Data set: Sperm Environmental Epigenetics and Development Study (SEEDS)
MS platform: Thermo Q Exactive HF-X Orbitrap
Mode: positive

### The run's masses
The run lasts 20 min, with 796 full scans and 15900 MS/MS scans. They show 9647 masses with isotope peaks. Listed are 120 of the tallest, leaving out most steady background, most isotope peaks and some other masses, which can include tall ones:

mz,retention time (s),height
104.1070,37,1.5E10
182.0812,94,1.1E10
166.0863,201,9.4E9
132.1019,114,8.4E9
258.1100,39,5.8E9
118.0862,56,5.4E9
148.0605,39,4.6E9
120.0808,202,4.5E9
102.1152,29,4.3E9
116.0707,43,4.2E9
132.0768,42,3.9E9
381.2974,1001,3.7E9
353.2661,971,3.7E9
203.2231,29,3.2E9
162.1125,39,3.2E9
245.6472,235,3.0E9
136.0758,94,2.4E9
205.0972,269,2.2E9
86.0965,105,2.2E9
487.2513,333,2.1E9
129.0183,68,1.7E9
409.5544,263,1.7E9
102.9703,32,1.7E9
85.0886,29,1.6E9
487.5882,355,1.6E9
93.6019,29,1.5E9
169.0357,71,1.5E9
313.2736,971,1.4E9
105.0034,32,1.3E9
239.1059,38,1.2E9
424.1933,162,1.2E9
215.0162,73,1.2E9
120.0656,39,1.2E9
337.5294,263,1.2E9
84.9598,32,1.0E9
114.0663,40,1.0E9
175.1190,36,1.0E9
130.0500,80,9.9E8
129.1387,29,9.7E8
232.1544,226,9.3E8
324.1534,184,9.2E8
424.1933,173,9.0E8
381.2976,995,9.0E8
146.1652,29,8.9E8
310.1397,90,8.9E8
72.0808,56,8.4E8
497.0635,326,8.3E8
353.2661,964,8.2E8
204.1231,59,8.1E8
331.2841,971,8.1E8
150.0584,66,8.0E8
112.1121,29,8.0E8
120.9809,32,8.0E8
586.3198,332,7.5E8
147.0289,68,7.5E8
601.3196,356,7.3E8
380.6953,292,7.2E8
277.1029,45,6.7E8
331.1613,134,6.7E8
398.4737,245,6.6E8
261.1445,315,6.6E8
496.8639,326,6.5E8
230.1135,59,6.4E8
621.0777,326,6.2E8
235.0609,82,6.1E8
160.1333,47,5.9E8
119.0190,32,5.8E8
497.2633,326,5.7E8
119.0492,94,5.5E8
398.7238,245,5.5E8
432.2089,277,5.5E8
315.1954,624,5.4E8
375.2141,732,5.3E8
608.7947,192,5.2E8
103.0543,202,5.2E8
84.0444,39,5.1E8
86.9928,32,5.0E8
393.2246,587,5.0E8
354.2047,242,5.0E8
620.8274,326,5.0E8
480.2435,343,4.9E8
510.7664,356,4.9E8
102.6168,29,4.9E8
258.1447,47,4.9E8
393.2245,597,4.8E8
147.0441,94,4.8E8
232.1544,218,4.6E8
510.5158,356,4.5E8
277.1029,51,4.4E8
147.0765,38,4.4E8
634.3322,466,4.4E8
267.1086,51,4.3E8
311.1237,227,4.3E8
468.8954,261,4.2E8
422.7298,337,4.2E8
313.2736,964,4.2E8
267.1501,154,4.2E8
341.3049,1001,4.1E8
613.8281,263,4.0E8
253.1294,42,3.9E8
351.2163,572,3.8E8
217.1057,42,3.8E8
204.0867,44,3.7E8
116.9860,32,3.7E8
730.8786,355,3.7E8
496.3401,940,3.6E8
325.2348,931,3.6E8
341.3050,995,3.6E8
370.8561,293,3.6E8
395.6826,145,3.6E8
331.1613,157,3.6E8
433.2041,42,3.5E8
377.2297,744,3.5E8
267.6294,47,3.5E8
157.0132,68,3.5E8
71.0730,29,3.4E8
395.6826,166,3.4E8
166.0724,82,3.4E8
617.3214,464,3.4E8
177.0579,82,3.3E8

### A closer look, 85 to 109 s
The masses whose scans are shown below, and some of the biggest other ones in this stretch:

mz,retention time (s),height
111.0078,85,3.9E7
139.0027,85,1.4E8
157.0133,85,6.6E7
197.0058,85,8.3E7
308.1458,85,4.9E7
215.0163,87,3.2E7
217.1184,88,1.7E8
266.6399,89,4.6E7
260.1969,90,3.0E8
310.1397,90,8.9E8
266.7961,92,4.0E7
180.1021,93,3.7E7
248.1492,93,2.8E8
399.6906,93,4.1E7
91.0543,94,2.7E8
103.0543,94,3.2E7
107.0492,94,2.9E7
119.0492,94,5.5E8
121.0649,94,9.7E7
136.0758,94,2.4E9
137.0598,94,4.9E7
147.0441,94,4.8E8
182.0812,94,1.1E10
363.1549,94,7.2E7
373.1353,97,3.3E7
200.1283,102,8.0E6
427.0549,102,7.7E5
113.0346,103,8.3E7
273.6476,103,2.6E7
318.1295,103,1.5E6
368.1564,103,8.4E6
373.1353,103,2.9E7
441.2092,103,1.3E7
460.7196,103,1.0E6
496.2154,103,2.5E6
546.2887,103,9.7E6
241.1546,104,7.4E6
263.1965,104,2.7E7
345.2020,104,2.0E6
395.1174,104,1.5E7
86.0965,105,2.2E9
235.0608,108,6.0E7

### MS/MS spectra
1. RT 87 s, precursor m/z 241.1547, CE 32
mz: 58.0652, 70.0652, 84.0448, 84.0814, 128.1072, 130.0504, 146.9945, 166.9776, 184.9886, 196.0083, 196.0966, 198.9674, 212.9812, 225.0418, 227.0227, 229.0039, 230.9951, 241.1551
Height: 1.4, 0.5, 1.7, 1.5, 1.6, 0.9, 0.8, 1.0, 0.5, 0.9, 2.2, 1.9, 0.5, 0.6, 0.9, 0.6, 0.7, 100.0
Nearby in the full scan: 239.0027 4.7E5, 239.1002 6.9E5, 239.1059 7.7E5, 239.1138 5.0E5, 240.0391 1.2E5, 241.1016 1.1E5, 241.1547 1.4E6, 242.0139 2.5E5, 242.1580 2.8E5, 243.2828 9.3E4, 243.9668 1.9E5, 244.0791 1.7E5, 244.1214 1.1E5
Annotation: Tentative composition C12H21N2O3+.
Fragment ions:
  58.0652 C3H8N+
  70.0652 C4H8N+
  84.0448 C4H6NO+
  84.0814 C5H10N+
  128.1072 C7H14NO+
  130.0504 C5H8NO3+
  196.0966 C10H14NO3+ loss of C2H7N
  241.1551 C12H21N2O3+ precursor

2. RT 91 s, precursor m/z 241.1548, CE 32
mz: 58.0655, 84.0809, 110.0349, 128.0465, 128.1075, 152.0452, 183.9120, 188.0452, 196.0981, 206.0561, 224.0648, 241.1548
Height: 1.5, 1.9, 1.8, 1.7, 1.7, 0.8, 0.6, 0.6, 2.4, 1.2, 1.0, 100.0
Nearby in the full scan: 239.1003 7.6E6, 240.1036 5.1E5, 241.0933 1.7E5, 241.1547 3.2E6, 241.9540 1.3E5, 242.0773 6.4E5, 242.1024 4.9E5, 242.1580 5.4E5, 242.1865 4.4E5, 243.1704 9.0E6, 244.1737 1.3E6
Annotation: Tentative composition C12H21N2O3+. This scan alone may not settle the call.

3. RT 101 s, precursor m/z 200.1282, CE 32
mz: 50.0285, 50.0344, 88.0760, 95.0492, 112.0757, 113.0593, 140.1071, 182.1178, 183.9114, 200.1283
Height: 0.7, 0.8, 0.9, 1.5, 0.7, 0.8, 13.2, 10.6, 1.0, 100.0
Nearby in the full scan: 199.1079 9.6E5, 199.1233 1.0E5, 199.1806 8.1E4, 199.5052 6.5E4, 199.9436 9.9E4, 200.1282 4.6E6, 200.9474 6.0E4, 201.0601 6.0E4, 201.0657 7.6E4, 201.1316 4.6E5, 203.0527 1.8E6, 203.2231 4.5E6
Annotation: Ion C10H18NO3+, likely [M+H]+ of C10H17NO3; structure open.
Fragment ions:
  88.0760 C4H10NO+
  95.0492 C6H7O+
  112.0757 C6H10NO+ loss of C4H8O2
  113.0593 C6H9O2+ loss of C4H9NO
  140.1071 C8H14NO+ loss of C2H4O2
  182.1178 C10H16NO2+ loss of H2O
  200.1283 C10H18NO3+ precursor
Candidates for C10H17NO3 [M+H]+, with the chance of each:
  2-(1-morpholin-4-ylcyclobutyl)acetic acid, O=C(O)CC1(N2CCOCC2)CCC1 0.28
  not listed 0.72

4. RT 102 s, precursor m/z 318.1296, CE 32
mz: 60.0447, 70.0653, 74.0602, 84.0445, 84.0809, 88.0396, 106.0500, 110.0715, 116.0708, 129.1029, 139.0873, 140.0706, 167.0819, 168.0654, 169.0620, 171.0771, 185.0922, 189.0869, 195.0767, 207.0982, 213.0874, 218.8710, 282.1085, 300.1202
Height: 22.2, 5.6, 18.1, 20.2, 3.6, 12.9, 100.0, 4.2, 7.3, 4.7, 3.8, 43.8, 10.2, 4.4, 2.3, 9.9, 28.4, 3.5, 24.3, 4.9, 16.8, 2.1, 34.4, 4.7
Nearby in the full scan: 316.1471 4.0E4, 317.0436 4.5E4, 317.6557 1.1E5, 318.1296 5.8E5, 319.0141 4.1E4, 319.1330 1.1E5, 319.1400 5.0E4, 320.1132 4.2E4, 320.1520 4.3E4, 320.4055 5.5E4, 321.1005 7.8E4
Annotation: The ion is C12H20N3O7+.
Fragment ions:
  60.0447 C2H6NO+
  70.0653 C4H8N+
  74.0602 C3H8NO+
  84.0445 C4H6NO+
  88.0396 C3H6NO2+
  106.0500 C3H8NO3+
  110.0715 C5H8N3+
  116.0708 C5H10NO2+
  129.1029 C6H13N2O+
  140.0706 C7H10NO2+
  167.0819 C8H11N2O2+
  168.0654 C8H10NO3+
  171.0771 C7H11N2O3+
  185.0922 C8H13N2O3+
  195.0767 C9H11N2O3+
  207.0982 C7H15N2O5+
  213.0874 C9H13N2O4+
  282.1085 C12H16N3O5+ loss of 2 H2O
  300.1202 C12H18N3O6+ loss of H2O
Candidates, with the chance of each:
  Glu-Thr-Ser, CC(O)C(NC(=O)C(N)CCC(=O)O)C(=O)NC(CO)C(=O)O as [M+H-H2O]+ 0.24
  CC(O)C(NC(=O)C1CCC(=O)N1)C(=O)NC(CO)C(=O)O as [M+H]+ (in silico) 0.05
  not listed 0.71

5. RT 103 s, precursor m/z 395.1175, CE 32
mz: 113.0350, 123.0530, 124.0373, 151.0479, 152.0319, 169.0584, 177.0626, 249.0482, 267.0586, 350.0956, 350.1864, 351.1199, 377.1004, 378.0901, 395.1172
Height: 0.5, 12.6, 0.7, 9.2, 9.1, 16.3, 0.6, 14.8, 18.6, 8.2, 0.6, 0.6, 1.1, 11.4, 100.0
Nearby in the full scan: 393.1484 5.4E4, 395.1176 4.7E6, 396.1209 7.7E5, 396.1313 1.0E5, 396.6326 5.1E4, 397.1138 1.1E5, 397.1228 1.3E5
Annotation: Ion C14H20N4NaO8+, likely [M+Na]+ of C14H20N4O8; structure open.
Fragment ions:
  123.0530 C4H8N2NaO+
  151.0479 C5H8N2NaO2+
  152.0319 C5H7NNaO3+
  169.0584 C5H10N2NaO3+
  249.0482 C9H10N2NaO5+
  267.0586 C9H12N2NaO6+
  350.0956 C13H17N3NaO7+ loss of CH3NO
  378.0901 C14H17N3NaO8+ loss of NH3
  395.1172 C14H20N4NaO8+ precursor
Candidates for C14H20N4O8 [M+Na]+, with the chance of each:
  NC(=O)CCC(NC(=O)C(CC(=O)O)NC(=O)C1CCC(=O)N1)C(=O)O (in silico) 0.19
  not listed 0.81

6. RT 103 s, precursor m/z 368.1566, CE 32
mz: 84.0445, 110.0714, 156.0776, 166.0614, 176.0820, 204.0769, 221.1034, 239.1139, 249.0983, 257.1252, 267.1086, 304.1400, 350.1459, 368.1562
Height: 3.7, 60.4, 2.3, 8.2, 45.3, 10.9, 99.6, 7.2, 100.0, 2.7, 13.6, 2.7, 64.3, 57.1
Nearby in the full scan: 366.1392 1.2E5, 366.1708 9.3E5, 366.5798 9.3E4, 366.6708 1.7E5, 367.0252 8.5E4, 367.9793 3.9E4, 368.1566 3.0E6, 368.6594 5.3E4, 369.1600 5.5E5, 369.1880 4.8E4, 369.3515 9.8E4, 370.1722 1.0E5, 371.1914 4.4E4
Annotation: The ion is C15H22N5O6+. Likely class: Polypeptides.
Fragment ions:
  110.0714 C5H8N3+
  166.0614 C7H8N3O2+
  176.0820 C9H10N3O+
  204.0769 C10H10N3O2+
  221.1034 C10H13N4O2+
  239.1139 C10H15N4O3+
  249.0983 C11H13N4O3+
  267.1086 C11H15N4O4+
  350.1459 C15H20N5O5+ loss of H2O
  368.1562 C15H22N5O6+ precursor
Candidates, with the chance of each:
  CC(O)C(NC(=O)C(Cc1cnc[nH]1)NC(=O)C(N)CCC(=O)O)C(=O)O as [M+H-H2O]+ 0.18
  O=C1CCC(C(=O)NC(Cc2cnc[nH]2)C(=O)NC(CCO)C(=O)O)N1 as [M+H]+ (in silico) 0.03
  not listed 0.79

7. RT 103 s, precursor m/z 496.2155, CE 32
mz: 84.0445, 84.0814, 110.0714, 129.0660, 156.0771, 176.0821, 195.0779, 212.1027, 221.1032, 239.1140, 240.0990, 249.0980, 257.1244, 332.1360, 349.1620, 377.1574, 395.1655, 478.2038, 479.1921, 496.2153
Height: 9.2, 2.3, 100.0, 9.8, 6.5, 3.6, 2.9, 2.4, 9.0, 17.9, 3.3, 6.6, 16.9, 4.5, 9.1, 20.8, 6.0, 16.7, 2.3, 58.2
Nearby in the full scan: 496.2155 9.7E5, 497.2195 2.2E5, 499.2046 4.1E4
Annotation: Ion C20H30N7O8+, likely [M+H]+ of C20H29N7O8; structure open. Likely class: Polypeptides.
Fragment ions:
  84.0445 C4H6NO+
  110.0714 C5H8N3+
  129.0660 C5H9N2O2+
  156.0771 C6H10N3O2+
  221.1032 C10H13N4O2+
  239.1140 C10H15N4O3+
  257.1244 C10H17N4O4+
  332.1360 C15H18N5O4+
  377.1574 C16H21N6O5+
  478.2038 C20H28N7O7+ loss of H2O
  496.2153 C20H30N7O8+ precursor
Candidates for C20H29N7O8 [M+H]+, with the chance of each:
  CC(O)C(NC(=O)C(Cc1cnc[nH]1)NC(=O)C(CCC(N)=O)NC(=O)C1CCC(=O)N1)C(=O)O (in silico) 0.11
  not listed 0.89

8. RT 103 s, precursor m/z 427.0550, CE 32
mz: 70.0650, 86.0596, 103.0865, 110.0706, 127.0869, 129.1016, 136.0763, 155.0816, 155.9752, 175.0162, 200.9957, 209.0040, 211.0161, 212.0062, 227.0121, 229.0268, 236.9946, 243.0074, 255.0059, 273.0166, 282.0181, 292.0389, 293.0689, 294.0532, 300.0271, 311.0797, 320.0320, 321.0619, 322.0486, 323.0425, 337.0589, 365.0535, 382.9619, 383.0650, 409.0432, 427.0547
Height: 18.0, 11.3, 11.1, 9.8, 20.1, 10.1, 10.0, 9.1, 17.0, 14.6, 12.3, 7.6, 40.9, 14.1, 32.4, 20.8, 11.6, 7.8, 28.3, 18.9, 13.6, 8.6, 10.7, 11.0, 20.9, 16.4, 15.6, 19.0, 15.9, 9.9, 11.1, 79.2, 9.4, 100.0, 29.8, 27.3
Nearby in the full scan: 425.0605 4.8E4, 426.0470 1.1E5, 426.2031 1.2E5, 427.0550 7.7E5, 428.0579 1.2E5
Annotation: Tentative formulas, best first: C18H20ClN2O4S2+, score 0.41. Precursor loses CO2 to 383.0650. Fragments with one fitting formula: 155.0816 C7H11N2O2+, 136.0763 C8H10NO+, 127.0869 C6H11N2O+, 103.0865 C4H11N2O+, 86.0596 C4H8NO+, 70.0650 C4H8N+.

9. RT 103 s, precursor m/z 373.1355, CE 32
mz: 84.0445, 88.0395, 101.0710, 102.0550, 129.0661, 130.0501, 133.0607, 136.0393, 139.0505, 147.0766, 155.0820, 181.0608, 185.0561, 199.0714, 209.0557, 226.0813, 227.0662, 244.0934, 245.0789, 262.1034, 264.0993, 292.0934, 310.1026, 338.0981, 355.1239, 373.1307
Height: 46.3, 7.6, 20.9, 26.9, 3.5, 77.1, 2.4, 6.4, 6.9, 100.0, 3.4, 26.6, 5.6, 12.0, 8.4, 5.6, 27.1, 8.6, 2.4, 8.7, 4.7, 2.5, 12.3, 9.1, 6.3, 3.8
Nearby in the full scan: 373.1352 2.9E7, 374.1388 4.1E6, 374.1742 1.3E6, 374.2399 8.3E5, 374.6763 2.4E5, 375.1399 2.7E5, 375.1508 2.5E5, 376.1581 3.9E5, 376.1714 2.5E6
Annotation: Elutes with scan 5, and the two masses fit one molecule, C14H20N4O8, as [M+Na]+ there and [M+H]+ here. The ion is then C14H21N4O8+.
Fragment ions:
  84.0445 C4H6NO+
  88.0395 C3H6NO2+
  101.0710 C4H9N2O+
  102.0550 C4H8NO2+
  130.0501 C5H8NO3+
  136.0393 C7H6NO2+
  139.0505 C6H7N2O2+
  147.0766 C5H11N2O3+
  181.0608 C8H9N2O3+
  185.0561 C7H9N2O4+
  199.0714 C8H11N2O4+
  209.0557 C9H9N2O4+
  227.0662 C9H11N2O5+
  244.0934 C9H14N3O5+
  262.1034 C9H16N3O6+
  310.1026 C13H16N3O6+ loss of CH5NO2
  338.0981 C14H16N3O7+ loss of H2O + NH3
  355.1239 C14H19N4O7+ loss of H2O

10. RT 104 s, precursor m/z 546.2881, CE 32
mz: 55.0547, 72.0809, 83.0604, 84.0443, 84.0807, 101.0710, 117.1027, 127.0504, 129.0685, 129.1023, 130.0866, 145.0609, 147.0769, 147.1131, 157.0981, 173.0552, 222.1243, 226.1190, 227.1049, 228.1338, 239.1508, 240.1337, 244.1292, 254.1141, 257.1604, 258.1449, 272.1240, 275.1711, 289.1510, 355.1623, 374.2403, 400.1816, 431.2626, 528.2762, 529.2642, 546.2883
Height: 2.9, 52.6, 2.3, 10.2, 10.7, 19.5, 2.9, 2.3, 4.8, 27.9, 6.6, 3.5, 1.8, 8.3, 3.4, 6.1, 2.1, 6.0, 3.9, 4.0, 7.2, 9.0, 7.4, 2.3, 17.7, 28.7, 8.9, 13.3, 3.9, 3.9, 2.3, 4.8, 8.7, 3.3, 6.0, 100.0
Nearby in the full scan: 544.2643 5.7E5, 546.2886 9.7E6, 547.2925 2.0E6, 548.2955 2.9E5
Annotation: Ion C22H40N7O9+, likely [M+H]+ of C22H39N7O9; structure open. Likely class: Polypeptides.
Fragment ions:
  55.0547 C4H7+
  72.0809 C4H10N+
  83.0604 C4H7N2+
  84.0443 C4H6NO+
  84.0807 C5H10N+
  101.0710 C4H9N2O+
  117.1027 C5H13N2O+
  127.0504 C5H7N2O2+
  129.1023 C6H13N2O+
  130.0866 C6H12NO2+
  145.0609 C5H9N2O3+
  147.1131 C6H15N2O2+
  157.0981 C7H13N2O2+
  173.0552 C6H9N2O4+
  226.1190 C10H16N3O3+
  227.1049 C11H11N6+
  228.1338 C10H18N3O3+
  239.1508 C11H19N4O2+
  240.1337 C11H18N3O3+
  244.1292 C10H18N3O4+
  254.1141 C11H16N3O4+
  257.1604 C11H21N4O3+
  258.1449 C11H20N3O4+
  272.1240 C11H18N3O5+
  275.1711 C11H23N4O4+
  289.1510 C11H21N4O5+
  355.1623 C15H23N4O6+
  374.2403 C16H32N5O5+
  400.1816 C16H26N5O7+
  431.2626 C18H35N6O6+
  528.2762 C22H38N7O8+ loss of H2O
  529.2642 C22H37N6O9+ loss of NH3
  546.2883 C22H40N7O9+ precursor
Candidates for C22H39N7O9 [M+H]+, with the chance of each:
  CC(C)C(NC(=O)CNC(=O)C(N)CC(=O)O)C(=O)NC(CCC(N)=O)C(=O)NC(CCCCN)C(=O)O (in silico) 0.21
  not listed 0.79

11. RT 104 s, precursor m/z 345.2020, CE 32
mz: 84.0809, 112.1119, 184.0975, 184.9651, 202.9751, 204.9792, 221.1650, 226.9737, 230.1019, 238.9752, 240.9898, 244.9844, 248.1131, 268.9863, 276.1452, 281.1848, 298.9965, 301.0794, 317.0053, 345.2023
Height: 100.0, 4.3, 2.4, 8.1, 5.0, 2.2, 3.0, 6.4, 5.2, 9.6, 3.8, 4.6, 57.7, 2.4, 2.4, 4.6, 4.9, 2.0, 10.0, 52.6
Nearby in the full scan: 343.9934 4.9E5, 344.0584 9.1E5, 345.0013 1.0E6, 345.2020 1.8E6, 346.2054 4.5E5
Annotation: Tentative formulas, best first: C16H29N2O6+, score 0.45. Fragments with one fitting formula: 84.0809 C5H10N+.

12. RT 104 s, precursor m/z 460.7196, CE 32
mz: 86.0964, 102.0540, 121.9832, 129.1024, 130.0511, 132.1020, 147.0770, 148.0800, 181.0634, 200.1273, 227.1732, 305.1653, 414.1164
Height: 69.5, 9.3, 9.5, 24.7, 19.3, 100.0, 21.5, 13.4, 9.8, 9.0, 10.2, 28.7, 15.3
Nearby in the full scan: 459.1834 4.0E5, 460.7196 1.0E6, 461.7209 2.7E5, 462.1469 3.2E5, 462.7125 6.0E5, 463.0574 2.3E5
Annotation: Fragments with one fitting formula: 147.0770 C5H11N2O3+, 132.1020 C6H14NO2+, 129.1024 C6H13N2O+, 86.0964 C5H12N+.

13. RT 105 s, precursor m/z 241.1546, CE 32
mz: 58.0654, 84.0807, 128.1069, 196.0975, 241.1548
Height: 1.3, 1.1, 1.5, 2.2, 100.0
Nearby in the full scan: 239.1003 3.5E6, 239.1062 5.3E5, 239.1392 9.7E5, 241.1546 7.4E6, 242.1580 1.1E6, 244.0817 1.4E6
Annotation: The ion is C12H21N2O3+.
Fragment ions:
  58.0654 C3H8N+
  84.0807 C5H10N+
  128.1069 C7H14NO+
  196.0975 C10H14NO3+ loss of C2H7N
  241.1548 C12H21N2O3+ precursor

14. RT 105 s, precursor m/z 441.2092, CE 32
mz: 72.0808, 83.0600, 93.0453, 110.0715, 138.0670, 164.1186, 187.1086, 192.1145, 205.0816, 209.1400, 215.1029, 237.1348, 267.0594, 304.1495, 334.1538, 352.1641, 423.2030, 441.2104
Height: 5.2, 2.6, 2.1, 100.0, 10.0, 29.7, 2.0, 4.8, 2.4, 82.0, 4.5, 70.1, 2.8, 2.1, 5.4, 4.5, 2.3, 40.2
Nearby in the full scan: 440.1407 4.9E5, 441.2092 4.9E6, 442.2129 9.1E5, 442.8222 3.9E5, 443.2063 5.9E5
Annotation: Ion C18H29N6O7+, likely [M+H]+ of C18H28N6O7; structure open. Likely class: Polypeptides.
Fragment ions:
  72.0808 C4H10N+
  110.0715 C5H8N3+
  138.0670 C6H8N3O+
  164.1186 C9H14N3+
  209.1400 C10H17N4O+
  215.1029 C9H15N2O4+
  237.1348 C11H17N4O2+
  441.2104 C18H29N6O7+ precursor
Candidates for C18H28N6O7 [M+H]+, with the chance of each:
  CC(NC(=O)C(CC(=O)O)NC(=O)C(NC(=O)C(N)Cc1cnc[nH]1)C(C)C)C(=O)O (in silico) 0.21
  not listed 0.79

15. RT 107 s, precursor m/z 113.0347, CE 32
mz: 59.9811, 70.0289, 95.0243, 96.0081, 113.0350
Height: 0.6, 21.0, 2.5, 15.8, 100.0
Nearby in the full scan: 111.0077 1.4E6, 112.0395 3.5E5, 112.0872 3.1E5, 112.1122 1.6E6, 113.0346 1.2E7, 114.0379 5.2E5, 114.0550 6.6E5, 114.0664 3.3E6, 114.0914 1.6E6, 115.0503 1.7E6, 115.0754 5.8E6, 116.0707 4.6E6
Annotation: Likely Uracil, O=c1cc[nH]c(=O)[nH]1 or a close isomer (C4H4N2O2, [M+H]+). Likely class: Diazines.
Fragment ions:
  70.0289 C3H4NO+ loss of HNCO
  95.0243 C4H3N2O+ loss of H2O
  96.0081 C4H2NO2+ loss of NH3
  113.0350 C4H5N2O2+ precursor
Candidates for C4H4N2O2 [M+H]+, with the chance of each:
  Uracil, O=c1cc[nH]c(=O)[nH]1 0.43
  not listed 0.57

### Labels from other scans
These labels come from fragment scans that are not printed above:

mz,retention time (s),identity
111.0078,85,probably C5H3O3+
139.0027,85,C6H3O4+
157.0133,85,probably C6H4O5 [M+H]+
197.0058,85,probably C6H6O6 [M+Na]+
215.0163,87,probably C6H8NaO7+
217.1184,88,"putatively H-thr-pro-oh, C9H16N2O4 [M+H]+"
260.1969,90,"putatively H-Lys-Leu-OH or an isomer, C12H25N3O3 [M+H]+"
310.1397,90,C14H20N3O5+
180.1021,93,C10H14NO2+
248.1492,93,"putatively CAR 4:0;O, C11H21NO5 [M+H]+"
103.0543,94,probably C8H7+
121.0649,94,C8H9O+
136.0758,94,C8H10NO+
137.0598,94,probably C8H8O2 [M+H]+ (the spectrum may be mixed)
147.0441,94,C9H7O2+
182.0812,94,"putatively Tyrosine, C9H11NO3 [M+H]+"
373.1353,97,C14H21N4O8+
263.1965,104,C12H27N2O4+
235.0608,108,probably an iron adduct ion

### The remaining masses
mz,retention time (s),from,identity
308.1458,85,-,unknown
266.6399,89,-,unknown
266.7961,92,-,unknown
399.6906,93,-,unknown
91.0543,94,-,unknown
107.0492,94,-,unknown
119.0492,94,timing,probably [M+H-H2O]+ of the molecule that gives 137.0598 (C8H8O2)
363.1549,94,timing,probably [2M+H]+ of the molecule that gives 182.0812 (putatively Tyrosine)
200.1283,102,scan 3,probably C10H17NO3 [M+H]+
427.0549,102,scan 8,unknown
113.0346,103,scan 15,"likely Uracil or an isomer, C4H4N2O2 [M+H]+"
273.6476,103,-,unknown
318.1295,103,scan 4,C12H20N3O7+
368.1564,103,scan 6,C15H22N5O6+
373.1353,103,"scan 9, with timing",probably [M+H]+ of the molecule that gives 395.1174 (C14H20N4O8)
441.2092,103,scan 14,probably C18H28N6O7 [M+H]+
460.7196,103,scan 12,unknown
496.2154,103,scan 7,probably C20H29N7O8 [M+H]+
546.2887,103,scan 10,probably C22H39N7O9 [M+H]+
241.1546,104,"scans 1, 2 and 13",tentatively C12H21N2O3+
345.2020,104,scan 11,unknown
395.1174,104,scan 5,probably C14H20N4O8 [M+Na]+
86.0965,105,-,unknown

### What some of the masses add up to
- At 94 s, 2 masses probably come from one molecule, putatively Tyrosine (C9H11NO3): 182.0812 [M+H]+ and 363.1549 [2M+H]+.
- At 94 s, 2 masses probably come from one molecule, C8H8O2: 137.0598 [M+H]+ and 119.0492 [M+H-H2O]+.
- At 104 s, 2 masses probably come from one molecule, C14H20N4O8: 395.1174 [M+Na]+ and 373.1353 [M+H]+.